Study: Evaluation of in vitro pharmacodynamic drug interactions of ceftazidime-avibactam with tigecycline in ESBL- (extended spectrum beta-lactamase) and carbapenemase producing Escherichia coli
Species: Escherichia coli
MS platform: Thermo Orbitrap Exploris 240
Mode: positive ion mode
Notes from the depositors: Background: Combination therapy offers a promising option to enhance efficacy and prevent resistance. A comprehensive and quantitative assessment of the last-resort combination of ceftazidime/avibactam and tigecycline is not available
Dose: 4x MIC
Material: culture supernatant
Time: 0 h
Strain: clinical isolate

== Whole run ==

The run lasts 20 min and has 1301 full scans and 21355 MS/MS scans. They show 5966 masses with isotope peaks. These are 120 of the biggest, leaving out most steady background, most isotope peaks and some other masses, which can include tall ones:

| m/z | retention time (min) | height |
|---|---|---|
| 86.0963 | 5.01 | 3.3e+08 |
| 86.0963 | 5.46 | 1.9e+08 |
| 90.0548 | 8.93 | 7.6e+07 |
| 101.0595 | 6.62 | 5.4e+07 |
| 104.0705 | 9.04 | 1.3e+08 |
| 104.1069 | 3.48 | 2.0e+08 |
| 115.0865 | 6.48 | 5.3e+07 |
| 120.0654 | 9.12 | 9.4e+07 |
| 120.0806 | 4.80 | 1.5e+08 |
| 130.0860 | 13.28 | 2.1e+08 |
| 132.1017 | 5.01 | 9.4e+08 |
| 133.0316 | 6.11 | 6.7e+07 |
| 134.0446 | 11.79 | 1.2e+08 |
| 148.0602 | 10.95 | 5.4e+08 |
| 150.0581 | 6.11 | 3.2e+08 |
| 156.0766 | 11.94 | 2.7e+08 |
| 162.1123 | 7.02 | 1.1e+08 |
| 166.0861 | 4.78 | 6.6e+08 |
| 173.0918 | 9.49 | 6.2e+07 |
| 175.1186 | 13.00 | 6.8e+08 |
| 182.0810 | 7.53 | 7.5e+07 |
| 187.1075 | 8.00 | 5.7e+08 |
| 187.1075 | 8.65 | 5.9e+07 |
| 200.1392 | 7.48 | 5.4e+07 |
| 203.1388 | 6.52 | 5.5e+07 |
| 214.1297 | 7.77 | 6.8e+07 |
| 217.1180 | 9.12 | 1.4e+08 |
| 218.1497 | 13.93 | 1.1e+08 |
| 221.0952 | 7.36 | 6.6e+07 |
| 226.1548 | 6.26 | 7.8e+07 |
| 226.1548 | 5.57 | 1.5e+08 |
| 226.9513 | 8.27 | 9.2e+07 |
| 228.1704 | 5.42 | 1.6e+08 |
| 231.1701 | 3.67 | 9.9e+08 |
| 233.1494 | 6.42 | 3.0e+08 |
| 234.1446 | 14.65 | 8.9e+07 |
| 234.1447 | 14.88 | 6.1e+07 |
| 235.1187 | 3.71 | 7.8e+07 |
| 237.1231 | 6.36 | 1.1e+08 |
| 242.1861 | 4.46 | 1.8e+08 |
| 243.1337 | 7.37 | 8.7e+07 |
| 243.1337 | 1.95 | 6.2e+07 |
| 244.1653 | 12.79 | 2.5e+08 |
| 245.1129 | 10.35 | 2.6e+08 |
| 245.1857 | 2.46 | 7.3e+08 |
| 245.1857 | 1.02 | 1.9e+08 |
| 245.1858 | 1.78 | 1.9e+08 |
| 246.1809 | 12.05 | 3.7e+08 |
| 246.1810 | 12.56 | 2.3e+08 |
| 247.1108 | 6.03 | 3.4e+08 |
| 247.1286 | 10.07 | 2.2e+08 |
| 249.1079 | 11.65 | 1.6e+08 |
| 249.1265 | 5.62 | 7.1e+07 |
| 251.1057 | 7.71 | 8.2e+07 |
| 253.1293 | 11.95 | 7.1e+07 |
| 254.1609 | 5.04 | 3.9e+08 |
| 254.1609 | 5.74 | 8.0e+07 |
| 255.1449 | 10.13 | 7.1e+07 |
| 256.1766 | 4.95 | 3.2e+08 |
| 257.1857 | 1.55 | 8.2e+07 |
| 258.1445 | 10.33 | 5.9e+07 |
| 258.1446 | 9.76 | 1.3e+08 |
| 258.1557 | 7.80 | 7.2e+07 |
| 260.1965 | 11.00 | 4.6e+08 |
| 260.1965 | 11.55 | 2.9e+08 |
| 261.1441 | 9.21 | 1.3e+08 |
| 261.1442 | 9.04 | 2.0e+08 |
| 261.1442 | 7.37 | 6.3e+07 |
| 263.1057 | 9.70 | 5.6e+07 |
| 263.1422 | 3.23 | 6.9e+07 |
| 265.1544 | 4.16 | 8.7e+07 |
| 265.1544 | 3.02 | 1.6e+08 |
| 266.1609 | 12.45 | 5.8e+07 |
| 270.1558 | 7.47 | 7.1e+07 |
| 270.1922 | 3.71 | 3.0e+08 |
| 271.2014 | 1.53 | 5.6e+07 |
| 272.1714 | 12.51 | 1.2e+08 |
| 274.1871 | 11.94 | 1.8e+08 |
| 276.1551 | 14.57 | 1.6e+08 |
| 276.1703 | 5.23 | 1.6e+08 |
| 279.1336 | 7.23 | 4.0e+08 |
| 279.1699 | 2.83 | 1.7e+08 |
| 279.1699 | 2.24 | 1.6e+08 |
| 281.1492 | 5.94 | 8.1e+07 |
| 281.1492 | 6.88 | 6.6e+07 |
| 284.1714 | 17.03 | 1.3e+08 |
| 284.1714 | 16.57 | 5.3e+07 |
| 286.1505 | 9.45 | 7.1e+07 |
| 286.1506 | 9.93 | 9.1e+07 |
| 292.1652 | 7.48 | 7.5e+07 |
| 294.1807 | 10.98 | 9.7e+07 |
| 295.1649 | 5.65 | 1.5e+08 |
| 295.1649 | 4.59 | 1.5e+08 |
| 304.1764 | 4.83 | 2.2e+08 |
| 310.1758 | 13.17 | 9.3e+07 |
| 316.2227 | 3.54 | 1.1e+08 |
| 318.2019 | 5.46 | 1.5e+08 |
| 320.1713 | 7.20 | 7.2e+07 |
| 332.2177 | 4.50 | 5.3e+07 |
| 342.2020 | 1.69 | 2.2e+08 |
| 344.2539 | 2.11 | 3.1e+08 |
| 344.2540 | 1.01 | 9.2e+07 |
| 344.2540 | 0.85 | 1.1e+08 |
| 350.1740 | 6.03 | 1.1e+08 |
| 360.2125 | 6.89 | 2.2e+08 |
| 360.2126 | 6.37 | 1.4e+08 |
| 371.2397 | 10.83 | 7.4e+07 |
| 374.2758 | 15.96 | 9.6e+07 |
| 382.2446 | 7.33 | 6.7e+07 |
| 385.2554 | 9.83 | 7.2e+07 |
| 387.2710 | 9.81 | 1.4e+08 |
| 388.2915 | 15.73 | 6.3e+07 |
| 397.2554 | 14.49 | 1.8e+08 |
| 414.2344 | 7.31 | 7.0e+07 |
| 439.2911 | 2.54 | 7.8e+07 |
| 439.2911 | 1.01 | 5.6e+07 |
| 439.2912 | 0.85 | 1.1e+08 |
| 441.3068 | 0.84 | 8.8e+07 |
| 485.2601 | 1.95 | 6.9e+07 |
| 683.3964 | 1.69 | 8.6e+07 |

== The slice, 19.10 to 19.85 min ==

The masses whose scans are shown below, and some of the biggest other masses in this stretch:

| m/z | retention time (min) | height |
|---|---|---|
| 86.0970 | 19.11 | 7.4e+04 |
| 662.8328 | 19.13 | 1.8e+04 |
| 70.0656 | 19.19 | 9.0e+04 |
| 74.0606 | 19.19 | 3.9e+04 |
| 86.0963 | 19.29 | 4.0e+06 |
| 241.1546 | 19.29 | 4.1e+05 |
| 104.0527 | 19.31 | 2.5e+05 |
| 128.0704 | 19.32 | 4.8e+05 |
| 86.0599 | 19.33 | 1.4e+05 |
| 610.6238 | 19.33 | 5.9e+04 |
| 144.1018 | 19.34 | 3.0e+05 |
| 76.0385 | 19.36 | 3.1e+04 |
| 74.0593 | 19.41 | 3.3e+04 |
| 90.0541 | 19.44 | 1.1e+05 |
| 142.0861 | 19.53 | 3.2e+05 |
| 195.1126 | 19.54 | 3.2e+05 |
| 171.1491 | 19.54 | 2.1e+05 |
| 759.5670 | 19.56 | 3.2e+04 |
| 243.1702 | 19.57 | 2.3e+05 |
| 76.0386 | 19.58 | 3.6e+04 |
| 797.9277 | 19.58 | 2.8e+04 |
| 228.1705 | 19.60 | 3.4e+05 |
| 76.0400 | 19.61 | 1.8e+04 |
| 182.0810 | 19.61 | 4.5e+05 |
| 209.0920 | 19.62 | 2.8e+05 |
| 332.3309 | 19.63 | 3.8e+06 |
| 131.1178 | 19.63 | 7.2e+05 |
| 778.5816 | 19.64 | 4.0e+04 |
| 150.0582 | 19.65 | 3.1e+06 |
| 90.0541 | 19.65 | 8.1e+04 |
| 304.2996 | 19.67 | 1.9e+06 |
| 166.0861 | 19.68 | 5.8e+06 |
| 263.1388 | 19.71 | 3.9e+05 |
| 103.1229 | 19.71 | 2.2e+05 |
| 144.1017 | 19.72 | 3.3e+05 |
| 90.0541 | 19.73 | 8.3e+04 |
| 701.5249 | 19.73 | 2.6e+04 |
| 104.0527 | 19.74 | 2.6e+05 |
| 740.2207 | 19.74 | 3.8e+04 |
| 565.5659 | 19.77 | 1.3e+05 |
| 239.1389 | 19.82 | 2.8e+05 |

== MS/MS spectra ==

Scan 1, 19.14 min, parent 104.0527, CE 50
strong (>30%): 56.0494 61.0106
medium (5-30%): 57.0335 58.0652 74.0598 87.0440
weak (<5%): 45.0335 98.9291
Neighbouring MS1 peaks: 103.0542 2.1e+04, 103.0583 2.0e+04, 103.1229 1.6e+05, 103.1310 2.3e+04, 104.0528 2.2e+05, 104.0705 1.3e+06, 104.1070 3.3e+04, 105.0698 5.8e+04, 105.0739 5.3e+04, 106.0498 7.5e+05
Peaks explained: 61.0106 C2H5S+, 58.0652 C3H8N+, 56.0494 C3H6N+. Ion formula C4H10NS+; adduct and structure open. May be an in-source fragment.

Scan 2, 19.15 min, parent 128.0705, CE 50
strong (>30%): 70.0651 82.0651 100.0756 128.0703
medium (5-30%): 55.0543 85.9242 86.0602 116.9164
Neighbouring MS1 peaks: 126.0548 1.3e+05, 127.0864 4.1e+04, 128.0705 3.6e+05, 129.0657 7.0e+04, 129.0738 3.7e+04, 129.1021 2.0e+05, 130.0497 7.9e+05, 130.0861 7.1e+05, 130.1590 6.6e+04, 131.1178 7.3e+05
Assigned ions: 100.0756 C5H10NO+, 86.0602 C4H8NO+, 82.0651 C5H8N+, 70.0651 C4H8N+, 55.0543 C4H7+. Ion formula C6H10NO2+; adduct and structure open.

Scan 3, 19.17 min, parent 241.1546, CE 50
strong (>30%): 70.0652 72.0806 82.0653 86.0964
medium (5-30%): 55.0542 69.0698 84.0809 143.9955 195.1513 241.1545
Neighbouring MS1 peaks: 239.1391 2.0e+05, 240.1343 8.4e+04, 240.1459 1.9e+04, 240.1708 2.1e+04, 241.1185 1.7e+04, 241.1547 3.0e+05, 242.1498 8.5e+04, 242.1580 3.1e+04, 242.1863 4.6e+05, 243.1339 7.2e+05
Ion formula C12H21N2O3+; adduct and structure open. Class: Carboxylic acids and derivatives.

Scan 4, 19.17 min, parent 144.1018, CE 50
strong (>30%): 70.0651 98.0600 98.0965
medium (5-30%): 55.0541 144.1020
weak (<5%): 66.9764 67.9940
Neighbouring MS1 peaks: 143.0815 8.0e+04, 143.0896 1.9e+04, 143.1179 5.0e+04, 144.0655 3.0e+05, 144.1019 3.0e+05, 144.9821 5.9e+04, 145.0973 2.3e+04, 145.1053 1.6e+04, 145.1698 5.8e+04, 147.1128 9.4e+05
Ion formula C7H14NO2+; adduct and structure open.

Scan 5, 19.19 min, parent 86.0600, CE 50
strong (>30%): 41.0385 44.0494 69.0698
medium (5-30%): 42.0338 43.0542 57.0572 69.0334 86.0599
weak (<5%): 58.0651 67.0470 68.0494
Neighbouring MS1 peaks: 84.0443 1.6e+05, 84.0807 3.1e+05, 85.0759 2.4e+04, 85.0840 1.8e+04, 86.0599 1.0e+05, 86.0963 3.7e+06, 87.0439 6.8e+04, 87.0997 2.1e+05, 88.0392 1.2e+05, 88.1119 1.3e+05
Ion C4H8NO+, likely [M+H]+ of C4H7NO; structure open.
Candidates for C4H7NO [M+H]+, with the chance of each: 10% pyrrolidin-3-one, O=C1CCNC1 | 3% 2-methylazetidin-3-one, CC1NCC1=O | 87% something else

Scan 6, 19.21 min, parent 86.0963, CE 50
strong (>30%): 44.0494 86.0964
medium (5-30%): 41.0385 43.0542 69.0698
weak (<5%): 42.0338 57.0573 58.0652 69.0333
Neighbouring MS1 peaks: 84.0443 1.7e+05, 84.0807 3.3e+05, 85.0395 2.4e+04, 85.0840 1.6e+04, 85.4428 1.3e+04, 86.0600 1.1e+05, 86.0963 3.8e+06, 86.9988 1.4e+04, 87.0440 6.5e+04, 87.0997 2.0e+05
Ion formula C5H12N+; adduct and structure open.

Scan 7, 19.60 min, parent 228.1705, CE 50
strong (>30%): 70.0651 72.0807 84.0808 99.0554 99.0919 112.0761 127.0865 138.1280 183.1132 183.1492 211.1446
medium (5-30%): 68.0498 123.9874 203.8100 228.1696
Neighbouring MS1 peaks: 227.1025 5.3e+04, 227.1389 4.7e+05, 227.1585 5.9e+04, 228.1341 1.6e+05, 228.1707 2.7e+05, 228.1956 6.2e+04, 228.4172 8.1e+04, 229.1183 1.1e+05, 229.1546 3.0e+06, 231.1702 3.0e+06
Ion formula C11H22N3O2+; adduct and structure open.

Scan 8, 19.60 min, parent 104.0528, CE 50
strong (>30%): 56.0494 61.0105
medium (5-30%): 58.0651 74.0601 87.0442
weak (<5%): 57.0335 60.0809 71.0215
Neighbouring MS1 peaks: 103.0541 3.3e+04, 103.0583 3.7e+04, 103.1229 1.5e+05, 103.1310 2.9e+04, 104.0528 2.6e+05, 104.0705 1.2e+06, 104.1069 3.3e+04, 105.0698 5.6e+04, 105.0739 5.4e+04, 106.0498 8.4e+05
Ion formula C4H10NS+; adduct and structure open. May be an in-source fragment.

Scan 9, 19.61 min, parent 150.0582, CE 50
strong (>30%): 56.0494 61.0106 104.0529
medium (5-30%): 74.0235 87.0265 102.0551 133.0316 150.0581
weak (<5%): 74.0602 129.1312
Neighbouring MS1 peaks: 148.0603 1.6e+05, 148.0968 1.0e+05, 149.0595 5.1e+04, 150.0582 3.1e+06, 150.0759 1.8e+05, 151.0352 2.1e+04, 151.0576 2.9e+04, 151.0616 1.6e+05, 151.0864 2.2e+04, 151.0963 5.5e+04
Losses: H3N (ammonia) to 133.0316, CH2O2 (formic acid (or H2O + CO)) to 104.0529, CH4S (methanethiol) to 102.0551. [M+H]+ of Methionine (C5H11NO2S); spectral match. CSCCC(N)C(=O)O No standard was run, so an isomer is possible.

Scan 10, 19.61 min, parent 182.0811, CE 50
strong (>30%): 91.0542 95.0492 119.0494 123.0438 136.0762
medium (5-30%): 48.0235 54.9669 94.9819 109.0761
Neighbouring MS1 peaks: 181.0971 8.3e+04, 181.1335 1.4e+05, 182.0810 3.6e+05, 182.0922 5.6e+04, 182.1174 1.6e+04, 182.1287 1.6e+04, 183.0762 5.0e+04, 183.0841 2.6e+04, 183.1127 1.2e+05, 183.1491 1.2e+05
Assigned product ions: 136.0762 C8H10NO+, 119.0494 C8H7O+. Best structure, with high confidence: Tyrosine, NC(Cc1ccc(O)cc1)C(=O)O (C9H11NO3, [M+H]+).
Candidates for C9H11NO3 [M+H]+, with the chance of each: 91% Tyrosine, NC(Cc1ccc(O)cc1)C(=O)O | 9% something else

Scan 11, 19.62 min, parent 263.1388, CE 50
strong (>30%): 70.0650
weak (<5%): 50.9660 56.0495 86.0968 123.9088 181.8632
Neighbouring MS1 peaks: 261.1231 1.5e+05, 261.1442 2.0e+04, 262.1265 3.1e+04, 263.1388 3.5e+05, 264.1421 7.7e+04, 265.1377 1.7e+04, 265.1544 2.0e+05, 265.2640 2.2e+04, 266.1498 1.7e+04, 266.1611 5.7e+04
Ion C14H19N2O3+, likely [M+H]+ of C14H18N2O3; structure open.
Candidates for C14H18N2O3 [M+H]+, with the chance of each: 16% Prolylyphenylalanine, O=C(O)C(Cc1ccccc1)NC(=O)C1CCCN1 | 84% something else

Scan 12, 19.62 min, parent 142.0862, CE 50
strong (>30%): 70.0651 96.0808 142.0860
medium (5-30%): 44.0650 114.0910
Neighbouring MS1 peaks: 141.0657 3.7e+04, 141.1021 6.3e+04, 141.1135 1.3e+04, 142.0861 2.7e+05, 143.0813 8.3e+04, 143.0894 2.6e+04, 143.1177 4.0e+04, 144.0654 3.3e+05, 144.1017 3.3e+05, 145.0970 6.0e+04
Assigned ions: 114.0910 C6H12NO+, 96.0808 C6H10N+, 70.0651 C4H8N+. Ion formula C7H12NO2+; adduct and structure open.
Candidates for C7H11NO2 [M+H]+, with the chance of each: 18% CC1OC(=O)C2CCCN12 | 82% something else

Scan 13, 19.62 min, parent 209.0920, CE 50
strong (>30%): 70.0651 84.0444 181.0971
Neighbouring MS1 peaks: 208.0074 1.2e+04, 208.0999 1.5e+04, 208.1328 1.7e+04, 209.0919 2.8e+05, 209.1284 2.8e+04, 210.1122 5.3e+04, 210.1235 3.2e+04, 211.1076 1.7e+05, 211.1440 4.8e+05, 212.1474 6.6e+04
Ion formula C10H13N2O3+; adduct and structure open. Class: Carboxylic acids and derivatives.
Candidates, with the chance of each: 21% 1,7-diazatricyclo[7.3.0.03,7]dodecane-2,6,8-trione, O=C1C2CCC(=O)N2C(=O)C2CCCN12 as [M+H]+ | 10% Cyclo(Pro-Glu), O=C(O)CCC1NC(=O)C2CCCN2C1=O as [M+H-H2O]+ | 6% PyroGlu-Pro, O=C1CCC(C(=O)N2CCCC2C(=O)O)N1 as [M+H-H2O]+ | 63% something else

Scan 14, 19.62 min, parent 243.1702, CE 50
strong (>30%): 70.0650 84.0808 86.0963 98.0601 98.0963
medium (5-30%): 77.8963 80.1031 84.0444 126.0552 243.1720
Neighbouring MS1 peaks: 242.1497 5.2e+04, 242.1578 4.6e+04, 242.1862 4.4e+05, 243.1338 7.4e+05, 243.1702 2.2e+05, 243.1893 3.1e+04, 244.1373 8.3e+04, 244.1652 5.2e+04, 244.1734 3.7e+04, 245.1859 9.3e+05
Assigned ions: 98.0963 C6H12N+, 98.0601 C5H8NO+, 84.0808 C5H10N+. Ion formula C12H23N2O3+; adduct and structure open.

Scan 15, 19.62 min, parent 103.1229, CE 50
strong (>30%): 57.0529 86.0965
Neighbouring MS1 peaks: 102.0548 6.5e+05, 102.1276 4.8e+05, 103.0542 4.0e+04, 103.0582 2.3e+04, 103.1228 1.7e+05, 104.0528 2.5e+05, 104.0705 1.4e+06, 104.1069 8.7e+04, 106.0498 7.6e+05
Ion C5H15N2+, likely [M+H]+ of C5H14N2; structure open.
Candidates for C5H14N2 [M+H]+, with the chance of each: 14% Cadaverine, NCCCCCN | 3% Dimethylaminopropylamine, CN(C)CCCN | 83% something else

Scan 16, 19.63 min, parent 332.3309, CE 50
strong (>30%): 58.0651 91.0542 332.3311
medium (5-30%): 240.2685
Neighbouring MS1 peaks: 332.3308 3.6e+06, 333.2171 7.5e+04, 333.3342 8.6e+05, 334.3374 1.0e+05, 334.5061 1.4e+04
Benzyl-dimethyl-tetradecylammonium, CCCCCCCCCCCCCC[N+](C)(C)Cc1ccccc1 or a close isomer (C23H42N, [M]+).

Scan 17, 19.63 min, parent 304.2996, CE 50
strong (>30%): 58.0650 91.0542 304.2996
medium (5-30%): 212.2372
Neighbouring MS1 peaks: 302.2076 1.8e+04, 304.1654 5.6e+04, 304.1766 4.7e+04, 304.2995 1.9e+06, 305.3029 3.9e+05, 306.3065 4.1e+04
Fragment formulas: 91.0542 C7H7+, 58.0650 C3H8N+. Ion formula C21H38N+; adduct and structure open.

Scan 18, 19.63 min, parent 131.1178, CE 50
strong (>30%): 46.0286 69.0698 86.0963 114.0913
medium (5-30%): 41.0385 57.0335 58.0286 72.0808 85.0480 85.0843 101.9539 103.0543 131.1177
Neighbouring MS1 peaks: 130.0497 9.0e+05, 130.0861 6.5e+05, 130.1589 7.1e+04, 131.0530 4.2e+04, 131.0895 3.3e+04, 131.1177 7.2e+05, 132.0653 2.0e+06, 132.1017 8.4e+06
Ion C6H15N2O+, likely [M+H]+ of C6H14N2O; structure open.
Candidates for C6H14N2O [M+H]+, with the chance of each: 45% N-(5-aminopentyl)formamide, NCCCCCNC=O | 55% something else

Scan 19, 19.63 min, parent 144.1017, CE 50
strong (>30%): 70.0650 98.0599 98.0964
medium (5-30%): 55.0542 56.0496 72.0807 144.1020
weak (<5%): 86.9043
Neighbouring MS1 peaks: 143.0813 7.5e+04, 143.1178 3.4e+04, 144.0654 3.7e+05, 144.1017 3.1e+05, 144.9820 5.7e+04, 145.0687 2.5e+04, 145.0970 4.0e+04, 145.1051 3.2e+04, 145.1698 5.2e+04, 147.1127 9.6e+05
Ion formula C7H14NO2+; adduct and structure open.

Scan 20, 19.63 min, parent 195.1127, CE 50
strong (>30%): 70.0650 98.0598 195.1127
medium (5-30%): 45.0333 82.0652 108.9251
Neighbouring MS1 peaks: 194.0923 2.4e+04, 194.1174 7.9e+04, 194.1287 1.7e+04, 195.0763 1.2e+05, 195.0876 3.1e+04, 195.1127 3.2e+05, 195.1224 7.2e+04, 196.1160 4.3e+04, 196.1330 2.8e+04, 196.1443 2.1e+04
Ion formula C10H15N2O2+; adduct and structure open.

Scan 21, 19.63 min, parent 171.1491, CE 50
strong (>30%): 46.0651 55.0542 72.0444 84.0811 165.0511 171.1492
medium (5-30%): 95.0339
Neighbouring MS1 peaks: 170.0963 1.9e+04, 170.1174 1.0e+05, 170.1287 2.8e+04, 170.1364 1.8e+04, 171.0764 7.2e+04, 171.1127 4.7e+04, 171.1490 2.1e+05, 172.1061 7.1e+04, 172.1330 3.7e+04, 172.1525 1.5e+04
Ion C9H19N2O+, likely [M+H]+ of C9H18N2O; structure open.
Candidates for C9H18N2O [M+H]+, with the chance of each: 25% 3-Cyclohexyl-1,1-dimethylurea, CN(C)C(=O)NC1CCCCC1 | 75% something else

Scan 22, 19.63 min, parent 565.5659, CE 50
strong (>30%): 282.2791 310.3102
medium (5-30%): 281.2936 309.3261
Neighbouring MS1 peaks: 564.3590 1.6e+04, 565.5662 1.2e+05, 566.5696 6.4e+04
Ion C36H73N2O2+, likely [M+H]+ of C36H72N2O2; structure open.
Candidates for C36H72N2O2 [M+H]+, with the chance of each: 56% N-[2-(hexadecanoylamino)ethyl]octadecanamide, CCCCCCCCCCCCCCCCCC(=O)NCCNC(=O)CCCCCCCCCCCCCCC | 44% something else

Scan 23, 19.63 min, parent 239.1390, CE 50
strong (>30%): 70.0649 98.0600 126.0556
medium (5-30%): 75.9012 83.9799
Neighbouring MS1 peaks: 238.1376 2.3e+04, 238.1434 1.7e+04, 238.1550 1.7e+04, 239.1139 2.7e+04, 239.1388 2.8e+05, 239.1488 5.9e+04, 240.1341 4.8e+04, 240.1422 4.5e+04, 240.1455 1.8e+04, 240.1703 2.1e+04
Ion formula C12H19N2O3+; adduct and structure open.

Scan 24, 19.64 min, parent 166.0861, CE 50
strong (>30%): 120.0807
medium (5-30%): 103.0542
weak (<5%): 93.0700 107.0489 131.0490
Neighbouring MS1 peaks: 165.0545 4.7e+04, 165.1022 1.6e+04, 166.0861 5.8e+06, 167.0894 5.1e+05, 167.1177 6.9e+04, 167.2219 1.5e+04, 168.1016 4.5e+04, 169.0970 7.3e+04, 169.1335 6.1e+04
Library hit: Phenylalanine; C9H11NO2; [M+H]+; c1ccccc1CC(N)C(=O)O.

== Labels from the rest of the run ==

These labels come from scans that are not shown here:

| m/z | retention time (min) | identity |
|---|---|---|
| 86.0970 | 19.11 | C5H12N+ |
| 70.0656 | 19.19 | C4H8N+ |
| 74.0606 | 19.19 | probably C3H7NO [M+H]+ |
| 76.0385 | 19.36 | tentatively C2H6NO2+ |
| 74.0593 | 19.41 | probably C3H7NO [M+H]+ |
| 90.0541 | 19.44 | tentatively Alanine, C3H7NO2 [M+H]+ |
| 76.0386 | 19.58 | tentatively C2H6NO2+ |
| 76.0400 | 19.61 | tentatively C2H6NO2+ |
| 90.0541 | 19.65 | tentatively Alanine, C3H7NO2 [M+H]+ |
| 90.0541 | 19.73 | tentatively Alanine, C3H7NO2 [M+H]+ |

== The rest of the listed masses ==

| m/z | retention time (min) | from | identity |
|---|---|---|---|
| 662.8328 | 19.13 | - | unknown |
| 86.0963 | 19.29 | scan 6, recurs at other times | C5H12N+ (perhaps background, or a peak's tail) |
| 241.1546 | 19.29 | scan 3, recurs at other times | C12H21N2O3+ (perhaps background, or a peak's tail) |
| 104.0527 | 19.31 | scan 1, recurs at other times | C4H10NS+ (perhaps background, or a peak's tail) |
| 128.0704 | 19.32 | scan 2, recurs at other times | C6H10NO2+ (perhaps background, or a peak's tail) |
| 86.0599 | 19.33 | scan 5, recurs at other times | probably C4H7NO [M+H]+ (perhaps background, or a peak's tail) |
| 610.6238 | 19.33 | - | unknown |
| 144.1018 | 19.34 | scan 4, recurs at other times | C7H14NO2+ (perhaps background, or a peak's tail) |
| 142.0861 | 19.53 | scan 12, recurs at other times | C7H12NO2+ (perhaps background, or a peak's tail) |
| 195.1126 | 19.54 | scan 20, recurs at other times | C10H15N2O2+ (perhaps background, or a peak's tail) |
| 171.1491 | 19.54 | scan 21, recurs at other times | probably C9H18N2O [M+H]+ (perhaps background, or a peak's tail) |
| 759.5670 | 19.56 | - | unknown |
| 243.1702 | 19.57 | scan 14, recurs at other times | C12H23N2O3+ (perhaps background, or a peak's tail) |
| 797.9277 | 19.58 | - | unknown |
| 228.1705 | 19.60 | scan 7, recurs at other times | C11H22N3O2+ (perhaps background, or a peak's tail) |
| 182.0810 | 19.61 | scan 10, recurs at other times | Tyrosine, C9H11NO3 [M+H]+ (perhaps background, or a peak's tail) |
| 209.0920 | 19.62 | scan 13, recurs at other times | C10H13N2O3+ (perhaps background, or a peak's tail) |
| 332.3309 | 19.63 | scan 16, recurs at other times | Benzyl-dimethyl-tetradecylammonium or an isomer, C23H42N [M]+, usually a lab contaminant (perhaps background, or a peak's tail) |
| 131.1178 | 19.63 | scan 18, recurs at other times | probably C6H14N2O [M+H]+ (perhaps background, or a peak's tail) |
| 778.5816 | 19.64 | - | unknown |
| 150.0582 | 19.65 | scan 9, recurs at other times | putatively Methionine, C5H11NO2S [M+H]+ (perhaps background, or a peak's tail) |
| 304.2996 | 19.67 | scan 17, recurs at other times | C21H38N+ (perhaps background, or a peak's tail) |
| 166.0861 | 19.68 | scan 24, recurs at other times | putatively Phenylalanine, C9H11NO2 [M+H]+ (perhaps background, or a peak's tail) |
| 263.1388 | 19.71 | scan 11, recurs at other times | probably C14H18N2O3 [M+H]+ (perhaps background, or a peak's tail) |
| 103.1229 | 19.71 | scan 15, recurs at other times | probably C5H14N2 [M+H]+ (perhaps background, or a peak's tail) |
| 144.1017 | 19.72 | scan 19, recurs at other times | C7H14NO2+ (perhaps background, or a peak's tail) |
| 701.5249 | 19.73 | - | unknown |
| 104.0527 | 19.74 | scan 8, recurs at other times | C4H10NS+ (perhaps background, or a peak's tail) |
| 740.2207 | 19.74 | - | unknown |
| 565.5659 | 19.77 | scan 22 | probably C36H72N2O2 [M+H]+ |
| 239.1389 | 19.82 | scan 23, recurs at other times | C12H19N2O3+ (perhaps background, or a peak's tail) |